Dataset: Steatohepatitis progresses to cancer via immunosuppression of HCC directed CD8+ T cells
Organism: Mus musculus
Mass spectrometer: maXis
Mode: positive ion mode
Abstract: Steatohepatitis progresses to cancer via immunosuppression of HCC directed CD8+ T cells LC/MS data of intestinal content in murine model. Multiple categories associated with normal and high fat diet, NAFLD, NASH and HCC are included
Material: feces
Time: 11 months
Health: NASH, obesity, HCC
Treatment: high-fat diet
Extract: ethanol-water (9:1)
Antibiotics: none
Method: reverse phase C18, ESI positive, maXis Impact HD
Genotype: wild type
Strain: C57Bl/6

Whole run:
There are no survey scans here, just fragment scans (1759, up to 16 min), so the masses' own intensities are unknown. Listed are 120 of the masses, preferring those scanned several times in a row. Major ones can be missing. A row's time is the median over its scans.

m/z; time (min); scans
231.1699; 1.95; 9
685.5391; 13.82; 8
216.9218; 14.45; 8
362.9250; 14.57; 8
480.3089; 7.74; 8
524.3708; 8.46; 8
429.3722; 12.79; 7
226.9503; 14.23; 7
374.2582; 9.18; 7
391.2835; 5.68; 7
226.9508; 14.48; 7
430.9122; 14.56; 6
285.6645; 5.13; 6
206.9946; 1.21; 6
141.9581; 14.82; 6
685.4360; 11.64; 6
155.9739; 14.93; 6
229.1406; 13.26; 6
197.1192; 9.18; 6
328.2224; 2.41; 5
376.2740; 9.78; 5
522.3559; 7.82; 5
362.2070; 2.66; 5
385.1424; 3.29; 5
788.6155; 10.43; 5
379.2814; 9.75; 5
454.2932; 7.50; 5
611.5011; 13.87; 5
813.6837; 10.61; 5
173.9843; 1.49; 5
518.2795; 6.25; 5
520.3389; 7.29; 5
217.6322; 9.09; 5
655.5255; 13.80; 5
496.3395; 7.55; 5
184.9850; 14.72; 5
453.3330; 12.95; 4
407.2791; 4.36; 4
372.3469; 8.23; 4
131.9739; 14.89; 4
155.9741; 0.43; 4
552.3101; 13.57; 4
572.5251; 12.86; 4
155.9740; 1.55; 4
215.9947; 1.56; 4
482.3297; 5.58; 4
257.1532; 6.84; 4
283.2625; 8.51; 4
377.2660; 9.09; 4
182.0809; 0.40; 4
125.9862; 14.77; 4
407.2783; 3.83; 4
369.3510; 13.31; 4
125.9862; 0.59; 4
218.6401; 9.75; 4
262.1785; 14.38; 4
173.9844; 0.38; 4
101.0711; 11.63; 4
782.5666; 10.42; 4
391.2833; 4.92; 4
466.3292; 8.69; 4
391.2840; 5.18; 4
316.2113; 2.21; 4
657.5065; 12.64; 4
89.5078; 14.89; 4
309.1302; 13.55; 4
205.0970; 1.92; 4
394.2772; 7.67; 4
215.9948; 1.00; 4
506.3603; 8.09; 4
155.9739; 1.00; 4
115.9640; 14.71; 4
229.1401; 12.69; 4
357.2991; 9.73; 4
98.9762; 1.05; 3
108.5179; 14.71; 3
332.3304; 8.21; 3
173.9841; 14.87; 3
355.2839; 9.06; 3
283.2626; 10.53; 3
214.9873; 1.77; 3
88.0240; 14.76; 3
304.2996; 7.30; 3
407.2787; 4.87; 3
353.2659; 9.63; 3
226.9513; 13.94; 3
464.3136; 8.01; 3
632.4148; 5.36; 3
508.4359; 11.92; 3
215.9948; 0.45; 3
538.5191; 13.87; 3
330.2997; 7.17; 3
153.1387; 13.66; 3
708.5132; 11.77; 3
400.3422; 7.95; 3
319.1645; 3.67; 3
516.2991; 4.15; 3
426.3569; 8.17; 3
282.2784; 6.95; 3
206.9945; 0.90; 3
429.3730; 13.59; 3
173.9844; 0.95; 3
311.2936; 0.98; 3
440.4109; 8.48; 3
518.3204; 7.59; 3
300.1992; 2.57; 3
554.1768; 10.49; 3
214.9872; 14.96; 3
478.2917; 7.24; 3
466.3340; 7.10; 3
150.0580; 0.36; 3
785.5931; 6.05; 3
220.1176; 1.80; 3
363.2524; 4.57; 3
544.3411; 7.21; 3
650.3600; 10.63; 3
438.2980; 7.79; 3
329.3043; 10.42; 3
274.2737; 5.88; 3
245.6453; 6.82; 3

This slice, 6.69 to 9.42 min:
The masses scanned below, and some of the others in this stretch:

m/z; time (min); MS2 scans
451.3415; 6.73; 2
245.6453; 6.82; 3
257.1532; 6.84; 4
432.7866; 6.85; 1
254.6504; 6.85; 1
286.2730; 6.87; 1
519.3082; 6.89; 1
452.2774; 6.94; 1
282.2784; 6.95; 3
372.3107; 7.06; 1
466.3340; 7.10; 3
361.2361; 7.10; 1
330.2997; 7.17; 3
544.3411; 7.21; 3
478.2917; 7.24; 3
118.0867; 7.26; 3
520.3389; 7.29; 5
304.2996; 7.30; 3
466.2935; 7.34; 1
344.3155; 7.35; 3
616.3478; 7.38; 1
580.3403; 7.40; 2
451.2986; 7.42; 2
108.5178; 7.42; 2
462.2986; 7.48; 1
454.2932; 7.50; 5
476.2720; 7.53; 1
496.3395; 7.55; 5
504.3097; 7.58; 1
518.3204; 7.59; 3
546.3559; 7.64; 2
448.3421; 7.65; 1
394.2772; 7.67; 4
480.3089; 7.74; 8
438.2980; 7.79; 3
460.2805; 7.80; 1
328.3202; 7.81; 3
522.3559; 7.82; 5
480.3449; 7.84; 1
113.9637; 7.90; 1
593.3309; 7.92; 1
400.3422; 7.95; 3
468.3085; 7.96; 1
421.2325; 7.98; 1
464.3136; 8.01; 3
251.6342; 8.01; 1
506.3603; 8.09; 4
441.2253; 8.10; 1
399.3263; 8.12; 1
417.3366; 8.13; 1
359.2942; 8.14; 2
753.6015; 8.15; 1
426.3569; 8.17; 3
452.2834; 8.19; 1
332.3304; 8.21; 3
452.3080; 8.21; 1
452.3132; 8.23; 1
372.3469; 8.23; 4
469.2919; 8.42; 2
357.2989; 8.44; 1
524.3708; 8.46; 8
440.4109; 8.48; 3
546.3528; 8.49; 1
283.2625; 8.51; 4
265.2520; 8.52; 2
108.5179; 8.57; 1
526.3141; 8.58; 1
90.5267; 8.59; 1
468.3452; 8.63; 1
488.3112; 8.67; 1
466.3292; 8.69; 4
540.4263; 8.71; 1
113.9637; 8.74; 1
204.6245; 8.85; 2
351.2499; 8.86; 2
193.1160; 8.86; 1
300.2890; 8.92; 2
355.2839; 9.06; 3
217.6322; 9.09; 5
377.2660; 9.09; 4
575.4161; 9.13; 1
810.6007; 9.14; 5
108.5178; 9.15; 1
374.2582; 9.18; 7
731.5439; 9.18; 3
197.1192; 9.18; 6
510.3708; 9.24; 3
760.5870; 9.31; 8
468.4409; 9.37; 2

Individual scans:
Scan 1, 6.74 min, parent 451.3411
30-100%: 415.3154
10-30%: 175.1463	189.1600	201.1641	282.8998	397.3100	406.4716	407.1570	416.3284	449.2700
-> Best ion formula, uncertain: C27H47O5+.

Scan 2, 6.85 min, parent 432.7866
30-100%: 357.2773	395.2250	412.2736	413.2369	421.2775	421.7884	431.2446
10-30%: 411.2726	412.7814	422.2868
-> Neutral losses: HF to 412.7814.

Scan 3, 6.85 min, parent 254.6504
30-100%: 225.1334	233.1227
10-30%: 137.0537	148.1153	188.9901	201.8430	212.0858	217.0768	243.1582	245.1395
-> Unknown.

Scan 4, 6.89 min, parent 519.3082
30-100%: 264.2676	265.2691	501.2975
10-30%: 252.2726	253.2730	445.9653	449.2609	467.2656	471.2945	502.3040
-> Neutral losses: H2O to 501.2975.

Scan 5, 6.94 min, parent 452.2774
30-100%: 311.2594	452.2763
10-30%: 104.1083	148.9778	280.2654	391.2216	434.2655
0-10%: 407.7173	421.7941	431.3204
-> lysophosphatidylethanolamine; LPE 16:1; C21H42NO7P; [M+H]+. The chain is known only by its carbons and double bonds.
Peak formulas, by exact mass: 434.2655 C21H41NO6P+ loss of H2O; 452.2763 C21H43NO7P+ precursor

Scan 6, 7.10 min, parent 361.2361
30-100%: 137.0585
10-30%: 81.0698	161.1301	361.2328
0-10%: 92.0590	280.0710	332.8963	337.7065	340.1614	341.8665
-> Ion formula C22H33O4+; adduct and structure open. A better scan would help confirm this.

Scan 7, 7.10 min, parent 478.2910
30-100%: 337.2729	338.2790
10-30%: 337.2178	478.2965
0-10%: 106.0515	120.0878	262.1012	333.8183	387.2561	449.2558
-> [M+H]+ of LPE 18:2, C23H44NO7P (rule-based lipid annotation).
Peak formulas, by exact mass: 337.2729 C21H37O3+ loss of C2H8NO4P; 478.2965 C23H45NO7P+ precursor

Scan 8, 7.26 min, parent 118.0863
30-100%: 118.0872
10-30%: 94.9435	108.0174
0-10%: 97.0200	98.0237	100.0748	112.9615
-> Best ion formula, uncertain: C5H12NO2+.

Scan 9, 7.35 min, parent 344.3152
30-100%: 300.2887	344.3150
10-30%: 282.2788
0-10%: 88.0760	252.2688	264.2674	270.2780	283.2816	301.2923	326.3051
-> Likely formula C20H41NO3 ([M+H]+, ion C20H42NO3+). Estimated probability 0.74.
Structure candidates for C20H41NO3 [M+H]+, most likely first: 4-(hydroxymethyl)-2-methyl-6-tetradecyl-1,3-oxazinan-5-ol, CCCCCCCCCCCCCCC1OC(C)NC(CO)C1O, p=10%; other, p=90%
Peak formulas, by exact mass: 88.0760 C4H10NO+; 252.2688 C17H34N+ loss of C3H8O3; 264.2674 C18H34N+; 270.2780 C17H36NO+ loss of C3H6O2; 282.2788 C18H36NO+ loss of C2H6O2; 300.2887 C18H38NO2+ loss of C2H4O; 344.3150 C20H42NO3+ precursor

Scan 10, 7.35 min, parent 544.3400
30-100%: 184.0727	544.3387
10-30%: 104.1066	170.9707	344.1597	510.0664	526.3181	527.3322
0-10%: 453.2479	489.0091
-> Fragments are those of a lysophosphatidylcholine. Mass fits LPC 20:4, C28H50NO7P, as [M+H]+.
Peak formulas, by exact mass: 104.1066 C5H14NO+; 184.0727 C5H15NO4P+; 544.3387 C28H51NO7P+ precursor

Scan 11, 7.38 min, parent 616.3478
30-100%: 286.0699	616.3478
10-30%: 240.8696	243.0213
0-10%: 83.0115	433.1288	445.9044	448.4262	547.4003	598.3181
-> Likely formula C27H54NO12P ([M+H]+, ion C27H55NO12P+). A better scan would help confirm this. Estimated probability 0.83.
Peak formulas, by exact mass: 243.0213 C13H8O3P+; 286.0699 C15H12NO5+; 616.3478 C27H55NO12P+ precursor

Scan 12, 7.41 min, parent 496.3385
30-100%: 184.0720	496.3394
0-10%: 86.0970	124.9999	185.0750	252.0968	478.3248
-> Ion formula C24H51NO7P+; adduct and structure open. Estimated probability 0.99. Class: Glycerophospholipids.
Peak formulas, by exact mass: 86.0970 C5H12N+; 124.9999 C2H6O4P+; 496.3394 C24H51NO7P+ precursor

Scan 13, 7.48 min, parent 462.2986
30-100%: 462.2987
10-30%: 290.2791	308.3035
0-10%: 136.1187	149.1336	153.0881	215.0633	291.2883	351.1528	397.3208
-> Best ion formula, uncertain: C23H45NO6P+. A better scan would help confirm this.

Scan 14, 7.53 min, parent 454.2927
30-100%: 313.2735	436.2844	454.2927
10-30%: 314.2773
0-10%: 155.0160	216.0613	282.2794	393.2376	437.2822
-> Lipid: LPE 16:0 (C21H44NO7P, [M+H]+). The spectrum gives chain length, not branching or attachment site.
Peak formulas, by exact mass: 282.2794 C18H36NO+ loss of C3H9O6P; 313.2735 C19H37O3+ loss of C2H8NO4P; 393.2376 C19H38O6P+ loss of C2H7NO; 454.2927 C21H45NO7P+ precursor

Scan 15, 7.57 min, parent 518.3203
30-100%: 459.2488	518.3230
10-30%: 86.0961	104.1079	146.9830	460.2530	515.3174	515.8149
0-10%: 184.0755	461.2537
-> Likely the lipid LPC 16:0 (C24H50NO7P, [M+Na]+).

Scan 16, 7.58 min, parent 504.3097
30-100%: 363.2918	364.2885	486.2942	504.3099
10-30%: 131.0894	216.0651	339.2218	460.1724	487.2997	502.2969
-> Fragments are those of a lysophosphatidylethanolamine. Mass fits LPE 20:3, C25H46NO7P, as [M+H]+.
Peak formulas, by exact mass: 216.0651 C12H10NO3+; 504.3099 C25H47NO7P+ precursor

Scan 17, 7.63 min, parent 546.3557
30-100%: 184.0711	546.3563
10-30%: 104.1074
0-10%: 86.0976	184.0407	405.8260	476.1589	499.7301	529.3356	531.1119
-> Ion formula C28H53NO7P+; adduct and structure open.

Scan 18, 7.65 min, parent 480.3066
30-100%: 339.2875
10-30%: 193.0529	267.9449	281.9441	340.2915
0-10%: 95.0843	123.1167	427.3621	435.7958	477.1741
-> lysophosphatidylethanolamine; LPE 18:1; C23H46NO7P; [M+H]+. The chain is known only by its carbons and double bonds.
Peak formulas, by exact mass: 123.1167 C9H15+; 339.2875 C21H39O3+ loss of C2H8NO4P

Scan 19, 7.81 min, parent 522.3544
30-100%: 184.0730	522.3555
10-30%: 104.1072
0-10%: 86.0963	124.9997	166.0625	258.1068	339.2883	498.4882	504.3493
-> [M+H]+ of LPC 18:1, C26H52NO7P (rule-based lipid annotation). The chain is known only by its carbons and double bonds.
Peak formulas, by exact mass: 86.0963 C5H12N+; 104.1072 C5H14NO+; 124.9997 C2H6O4P+; 166.0625 C5H13NO3P+; 184.0730 C5H15NO4P+; 339.2883 C21H39O3+ loss of C5H14NO4P; 522.3555 C26H53NO7P+ precursor

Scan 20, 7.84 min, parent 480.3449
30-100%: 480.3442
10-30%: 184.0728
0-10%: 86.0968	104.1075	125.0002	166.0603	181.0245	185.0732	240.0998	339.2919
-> Likely formula C24H50NO6P ([M+H]+, ion C24H51NO6P+). Estimated probability 0.99. Class: Glycerophospholipids.
Peak formulas, by exact mass: 86.0968 C5H12N+; 104.1075 C5H14NO+; 125.0002 C2H6O4P+; 184.0728 C5H15NO4P+; 240.0998 C8H19NO5P+; 480.3442 C24H51NO6P+ precursor

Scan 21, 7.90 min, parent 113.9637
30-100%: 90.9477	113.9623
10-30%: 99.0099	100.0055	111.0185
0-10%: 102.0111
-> Reads as iron adduct ion (FeC2H4NO+). A better scan would help confirm this. Estimated probability 0.95.

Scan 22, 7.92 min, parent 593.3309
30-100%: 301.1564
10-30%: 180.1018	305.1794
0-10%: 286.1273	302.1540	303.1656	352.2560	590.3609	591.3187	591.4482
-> Likely formula C33H44N4O6 ([M+H]+, ion C33H45N4O6+). Estimated probability 0.86. Class: Tetrapyrroles and derivatives. A better scan would help confirm this.
Structure candidates for C33H44N4O6 [M+H]+, most likely first: CCC1=C(C)C(Cc2[nH]c(Cc3[nH]c(CC4NC(=O)C(C)C4CC)c(C)c3CCC(=O)O)c(CCC(=O)O)c2C)=NC1=O, p=27%; CCC1=C(C)C(Cc2[nH]c(Cc3[nH]c(CC4NC(=O)C(CC)=C4C)c(C)c3CCC(=O)O)c(CCC(=O)O)c2C)NC1=O, p=5%; other, p=68%
Peak formulas, by exact mass: 180.1018 C10H14NO2+; 286.1273 C13H20NO6+; 301.1564 C20H19N3+•; 302.1540 C21H20NO+; 303.1656 C12H23N4O5+

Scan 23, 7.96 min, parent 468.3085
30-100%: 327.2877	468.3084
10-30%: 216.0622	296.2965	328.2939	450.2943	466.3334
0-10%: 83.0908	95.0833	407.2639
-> Lipid: LPE 17:0 (C22H46NO7P, [M+H]+).
Peak formulas, by exact mass: 216.0622 C5H15NO6P+; 327.2877 C20H39O3+ loss of C2H8NO4P; 468.3084 C22H47NO7P+ precursor

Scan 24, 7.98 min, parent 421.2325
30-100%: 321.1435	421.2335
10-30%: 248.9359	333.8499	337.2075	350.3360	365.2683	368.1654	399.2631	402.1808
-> Ion formula C18H39NaO7P+; adduct and structure open. A better scan would help confirm this. Much of the strong signal is not assigned to this ion.

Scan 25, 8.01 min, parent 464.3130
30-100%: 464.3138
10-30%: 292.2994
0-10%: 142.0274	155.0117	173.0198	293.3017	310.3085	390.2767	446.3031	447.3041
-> Likely formula C23H46NO6P ([M+H]+, ion C23H47NO6P+). Estimated probability 0.98. Class: Glycerophospholipids.
Structure candidates for C23H46NO6P [M+H]+, most likely first: CCCCCC=CCC=CCCCCCCCCNCCOP(=O)(O)OCC(O)CO (in silico), p=14%; other, p=86%
Peak formulas, by exact mass: 173.0198 C3H10O6P+; 292.2994 C20H38N+ loss of C3H9O6P; 310.3085 C20H40NO+ loss of C3H7O5P; 390.2767 C20H41NO4P+ loss of C3H6O2; 446.3031 C23H45NO5P+ loss of H2O; 464.3138 C23H47NO6P+ precursor

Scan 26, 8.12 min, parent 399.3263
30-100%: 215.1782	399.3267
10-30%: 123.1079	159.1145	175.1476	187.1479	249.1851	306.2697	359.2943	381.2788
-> Best ion formula, uncertain: C27H43O2+.

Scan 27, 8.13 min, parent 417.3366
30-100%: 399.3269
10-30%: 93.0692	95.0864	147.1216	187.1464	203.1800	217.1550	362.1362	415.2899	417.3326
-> Ion formula C27H45O3+; adduct and structure open. Estimated probability 0.93. Class: Steroids and steroid derivatives.
Structure candidates for C27H44O3 [M+H]+, most likely first: 7-keto-25-hydroxycholesterol, CC(CCCC(C)(C)O)C1CCC2C3C(=O)C=C4CC(O)CCC4(C)C3CCC12C, p=8%; DHCEO, CC(C)CCCC(C)C1CCC2C3=CC(=O)C4(O)CC(O)CCC4(C)C3CCC21C, p=3%; other, p=89%
Peak formulas, by exact mass: 93.0692 C7H9+; 203.1800 C15H23+; 399.3269 C27H43O2+ loss of H2O; 417.3326 C27H45O3+ precursor

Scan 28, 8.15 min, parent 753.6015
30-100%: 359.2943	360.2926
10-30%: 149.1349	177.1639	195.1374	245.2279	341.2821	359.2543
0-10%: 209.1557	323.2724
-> Ion formula C48H81O6+; adduct and structure open. Estimated probability 0.99.
Peak formulas, by exact mass: 177.1639 C13H21+; 195.1374 C12H19O2+; 323.2724 C24H35+; 341.2821 C24H37O+; 359.2943 C24H39O2+

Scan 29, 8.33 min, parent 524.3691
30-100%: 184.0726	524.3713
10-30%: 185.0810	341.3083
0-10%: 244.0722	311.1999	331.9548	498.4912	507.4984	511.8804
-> Ion formula C26H55NO7P+; adduct and structure open. Estimated probability 1.00. Class: Glycerophospholipids.
Peak formulas, by exact mass: 184.0726 C5H15NO4P+; 185.0810 C9H13O4+; 341.3083 C24H39N+•; 524.3713 C26H55NO7P+ precursor

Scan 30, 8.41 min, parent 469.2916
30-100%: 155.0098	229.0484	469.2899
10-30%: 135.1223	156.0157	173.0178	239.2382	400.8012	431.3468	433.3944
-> Tentatively the lipid LPG O-16:1 (C22H45O8P, [M+H]+).

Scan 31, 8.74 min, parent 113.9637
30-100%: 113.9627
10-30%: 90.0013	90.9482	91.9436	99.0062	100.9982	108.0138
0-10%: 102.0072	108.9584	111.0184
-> Reads as iron adduct ion (FeC2H4NO+). Estimated probability 0.97.

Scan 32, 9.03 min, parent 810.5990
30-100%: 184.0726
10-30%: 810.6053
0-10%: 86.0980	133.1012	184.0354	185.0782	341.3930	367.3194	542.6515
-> PC 38:4, C46H84NO8P, [M+H]+; phosphatidylcholine by its class-specific fragments.
Peak formulas, by exact mass: 184.0726 C5H15NO4P+; 810.6053 C46H85NO8P+ precursor

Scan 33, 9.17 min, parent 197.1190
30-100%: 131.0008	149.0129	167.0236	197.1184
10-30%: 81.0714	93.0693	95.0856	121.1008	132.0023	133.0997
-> By mass alone: 121.1008 C9H13+, 95.0856 C7H11+.

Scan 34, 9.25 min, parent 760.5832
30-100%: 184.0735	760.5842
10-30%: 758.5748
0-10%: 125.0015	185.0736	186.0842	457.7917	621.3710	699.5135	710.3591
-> Lipid: PC 34:1 (C42H82NO8P, [M+H]+). Sum composition; the individual chains are not resolved.
Peak formulas, by exact mass: 184.0735 C5H15NO4P+; 760.5842 C42H83NO8P+ precursor

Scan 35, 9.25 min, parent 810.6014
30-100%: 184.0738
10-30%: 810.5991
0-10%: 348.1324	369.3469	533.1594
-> phosphatidylcholine; PC 38:4; C46H84NO8P; [M+H]+.
Peak formulas, by exact mass: 184.0738 C5H15NO4P+; 810.5991 C46H85NO8P+ precursor

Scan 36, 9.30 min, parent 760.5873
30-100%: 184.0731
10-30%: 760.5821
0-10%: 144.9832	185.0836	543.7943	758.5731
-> Fragments are those of a phosphatidylcholine. Mass fits PC 34:1, C42H82NO8P, as [M+H]+.
Peak formulas, by exact mass: 184.0731 C5H15NO4P+; 760.5821 C42H83NO8P+ precursor

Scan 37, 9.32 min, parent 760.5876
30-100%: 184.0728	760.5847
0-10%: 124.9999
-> Fragments are those of a phosphatidylcholine. Mass fits PC 34:1, C42H82NO8P, as [M+H]+.
Peak formulas, by exact mass: 184.0728 C5H15NO4P+; 760.5847 C42H83NO8P+ precursor

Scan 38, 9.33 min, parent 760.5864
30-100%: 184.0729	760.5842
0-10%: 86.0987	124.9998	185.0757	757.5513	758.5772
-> Lipid: PC 34:1 (C42H82NO8P, [M+H]+).
Peak formulas, by exact mass: 124.9998 C2H6O4P+; 184.0729 C5H15NO4P+; 760.5842 C42H83NO8P+ precursor

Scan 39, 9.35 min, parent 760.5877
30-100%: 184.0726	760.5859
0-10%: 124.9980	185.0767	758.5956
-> PC 34:1, C42H82NO8P, [M+H]+; phosphatidylcholine by its class-specific fragments.
Peak formulas, by exact mass: 184.0726 C5H15NO4P+; 760.5859 C42H83NO8P+ precursor

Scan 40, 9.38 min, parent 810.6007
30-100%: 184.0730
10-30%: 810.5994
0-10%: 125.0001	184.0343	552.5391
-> Lipid: PC 38:4 (C46H84NO8P, [M+H]+).
Peak formulas, by exact mass: 184.0730 C5H15NO4P+; 810.5994 C46H85NO8P+ precursor

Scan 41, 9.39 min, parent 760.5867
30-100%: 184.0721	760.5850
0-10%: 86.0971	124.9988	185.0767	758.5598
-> [M+H]+ of PC 34:1, C42H82NO8P (rule-based lipid annotation). Sum composition; the individual chains are not resolved.
Peak formulas, by exact mass: 184.0721 C5H15NO4P+; 760.5850 C42H83NO8P+ precursor

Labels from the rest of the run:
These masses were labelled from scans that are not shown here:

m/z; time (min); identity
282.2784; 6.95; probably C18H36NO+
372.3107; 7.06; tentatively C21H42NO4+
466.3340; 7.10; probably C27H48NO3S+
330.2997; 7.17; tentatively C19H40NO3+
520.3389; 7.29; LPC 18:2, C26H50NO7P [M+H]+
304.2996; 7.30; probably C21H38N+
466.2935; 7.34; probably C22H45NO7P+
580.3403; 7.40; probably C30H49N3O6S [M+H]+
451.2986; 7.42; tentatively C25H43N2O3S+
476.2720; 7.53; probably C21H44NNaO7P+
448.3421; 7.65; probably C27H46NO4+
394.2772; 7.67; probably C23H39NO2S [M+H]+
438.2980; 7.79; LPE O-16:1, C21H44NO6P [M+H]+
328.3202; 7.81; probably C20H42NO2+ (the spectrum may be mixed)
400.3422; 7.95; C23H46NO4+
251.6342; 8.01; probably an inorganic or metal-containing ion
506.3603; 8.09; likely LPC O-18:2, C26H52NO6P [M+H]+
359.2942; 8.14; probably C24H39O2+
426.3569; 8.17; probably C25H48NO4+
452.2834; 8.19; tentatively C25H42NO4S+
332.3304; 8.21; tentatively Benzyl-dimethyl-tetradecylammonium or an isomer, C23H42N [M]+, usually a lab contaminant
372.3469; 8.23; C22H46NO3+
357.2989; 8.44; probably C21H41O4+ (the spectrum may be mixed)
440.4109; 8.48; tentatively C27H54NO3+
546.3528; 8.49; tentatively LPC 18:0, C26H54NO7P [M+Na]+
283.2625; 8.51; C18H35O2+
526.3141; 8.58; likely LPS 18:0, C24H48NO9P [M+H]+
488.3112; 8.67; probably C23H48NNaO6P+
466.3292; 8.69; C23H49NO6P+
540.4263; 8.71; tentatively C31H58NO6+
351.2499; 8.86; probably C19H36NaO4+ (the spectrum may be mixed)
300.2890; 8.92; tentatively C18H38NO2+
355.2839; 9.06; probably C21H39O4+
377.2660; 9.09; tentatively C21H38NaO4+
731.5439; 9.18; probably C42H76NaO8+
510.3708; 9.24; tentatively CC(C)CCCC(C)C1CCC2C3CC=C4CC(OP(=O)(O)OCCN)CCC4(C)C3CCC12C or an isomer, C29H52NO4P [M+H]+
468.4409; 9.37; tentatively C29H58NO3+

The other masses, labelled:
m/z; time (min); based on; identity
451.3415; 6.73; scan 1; tentatively C27H47O5+
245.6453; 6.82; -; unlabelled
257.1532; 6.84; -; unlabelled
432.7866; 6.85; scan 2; unlabelled
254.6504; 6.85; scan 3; unlabelled
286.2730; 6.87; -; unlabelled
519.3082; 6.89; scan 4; unlabelled
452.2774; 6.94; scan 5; LPE 16:1, C21H42NO7P [M+H]+
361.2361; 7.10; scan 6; probably C22H33O4+
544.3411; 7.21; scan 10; LPC 20:4, C28H50NO7P [M+H]+
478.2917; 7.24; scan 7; LPE 18:2, C23H44NO7P [M+H]+
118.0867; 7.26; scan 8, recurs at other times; tentatively C5H12NO2+ (perhaps background, or a peak's tail)
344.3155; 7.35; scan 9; probably C20H41NO3 [M+H]+
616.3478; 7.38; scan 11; probably C27H54NO12P [M+H]+
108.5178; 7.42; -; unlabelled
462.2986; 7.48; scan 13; tentatively C23H45NO6P+
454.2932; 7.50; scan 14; LPE 16:0, C21H44NO7P [M+H]+
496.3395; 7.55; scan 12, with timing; probably [M+H]+ of the molecule that gives 518.3204 (likely LPC 16:0)
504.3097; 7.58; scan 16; LPE 20:3, C25H46NO7P [M+H]+
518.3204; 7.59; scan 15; likely LPC 16:0, C24H50NO7P [M+Na]+
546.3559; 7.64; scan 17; probably C28H53NO7P+
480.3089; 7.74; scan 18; LPE 18:1, C23H46NO7P [M+H]+
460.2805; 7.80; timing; probably [M+Na]+ of the molecule that gives 438.2980 (LPE O-16:1)
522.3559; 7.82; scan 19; LPC 18:1, C26H52NO7P [M+H]+
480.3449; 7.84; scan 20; probably C24H50NO6P [M+H]+
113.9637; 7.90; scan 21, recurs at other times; probably an iron adduct ion (perhaps background, or a peak's tail)
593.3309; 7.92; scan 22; probably C33H44N4O6 [M+H]+
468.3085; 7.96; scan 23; LPE 17:0, C22H46NO7P [M+H]+
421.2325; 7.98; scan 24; probably C18H39NaO7P+ (the spectrum may be mixed)
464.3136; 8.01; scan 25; probably C23H46NO6P [M+H]+
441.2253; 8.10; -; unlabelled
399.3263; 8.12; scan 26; tentatively C27H43O2+
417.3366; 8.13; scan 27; C27H45O3+
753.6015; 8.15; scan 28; C48H81O6+
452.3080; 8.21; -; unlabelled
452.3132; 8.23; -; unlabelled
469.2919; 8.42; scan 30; tentatively LPG O-16:1, C22H45O8P [M+H]+
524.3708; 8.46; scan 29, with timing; probably [M+H]+ of the molecule that gives 546.3528 (tentatively LPC 18:0)
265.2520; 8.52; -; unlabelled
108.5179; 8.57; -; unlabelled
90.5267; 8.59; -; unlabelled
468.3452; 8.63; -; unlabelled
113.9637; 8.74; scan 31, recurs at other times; probably an iron adduct ion (perhaps background, or a peak's tail)
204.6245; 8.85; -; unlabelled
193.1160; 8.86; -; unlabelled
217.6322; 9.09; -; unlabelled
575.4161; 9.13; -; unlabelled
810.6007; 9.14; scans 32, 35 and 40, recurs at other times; PC 38:4, C46H84NO8P [M+H]+ (perhaps background, or a peak's tail)
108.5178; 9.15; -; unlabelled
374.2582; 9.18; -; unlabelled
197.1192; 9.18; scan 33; unlabelled
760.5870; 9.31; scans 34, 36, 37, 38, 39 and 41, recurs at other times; PC 34:1, C42H82NO8P [M+H]+ (perhaps background, or a peak's tail)

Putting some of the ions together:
- At 7.59 min, 2 masses probably come from one molecule, likely LPC 16:0 (C24H50NO7P): 518.3204 [M+Na]+ and 496.3395 [M+H]+.
- At 7.79 min, 2 masses probably come from one molecule, LPE O-16:1 (C21H44NO6P): 438.2980 [M+H]+ and 460.2805 [M+Na]+.
- At 8.49 min, 2 masses probably come from one molecule, tentatively LPC 18:0 (C26H54NO7P): 546.3528 [M+Na]+ and 524.3708 [M+H]+.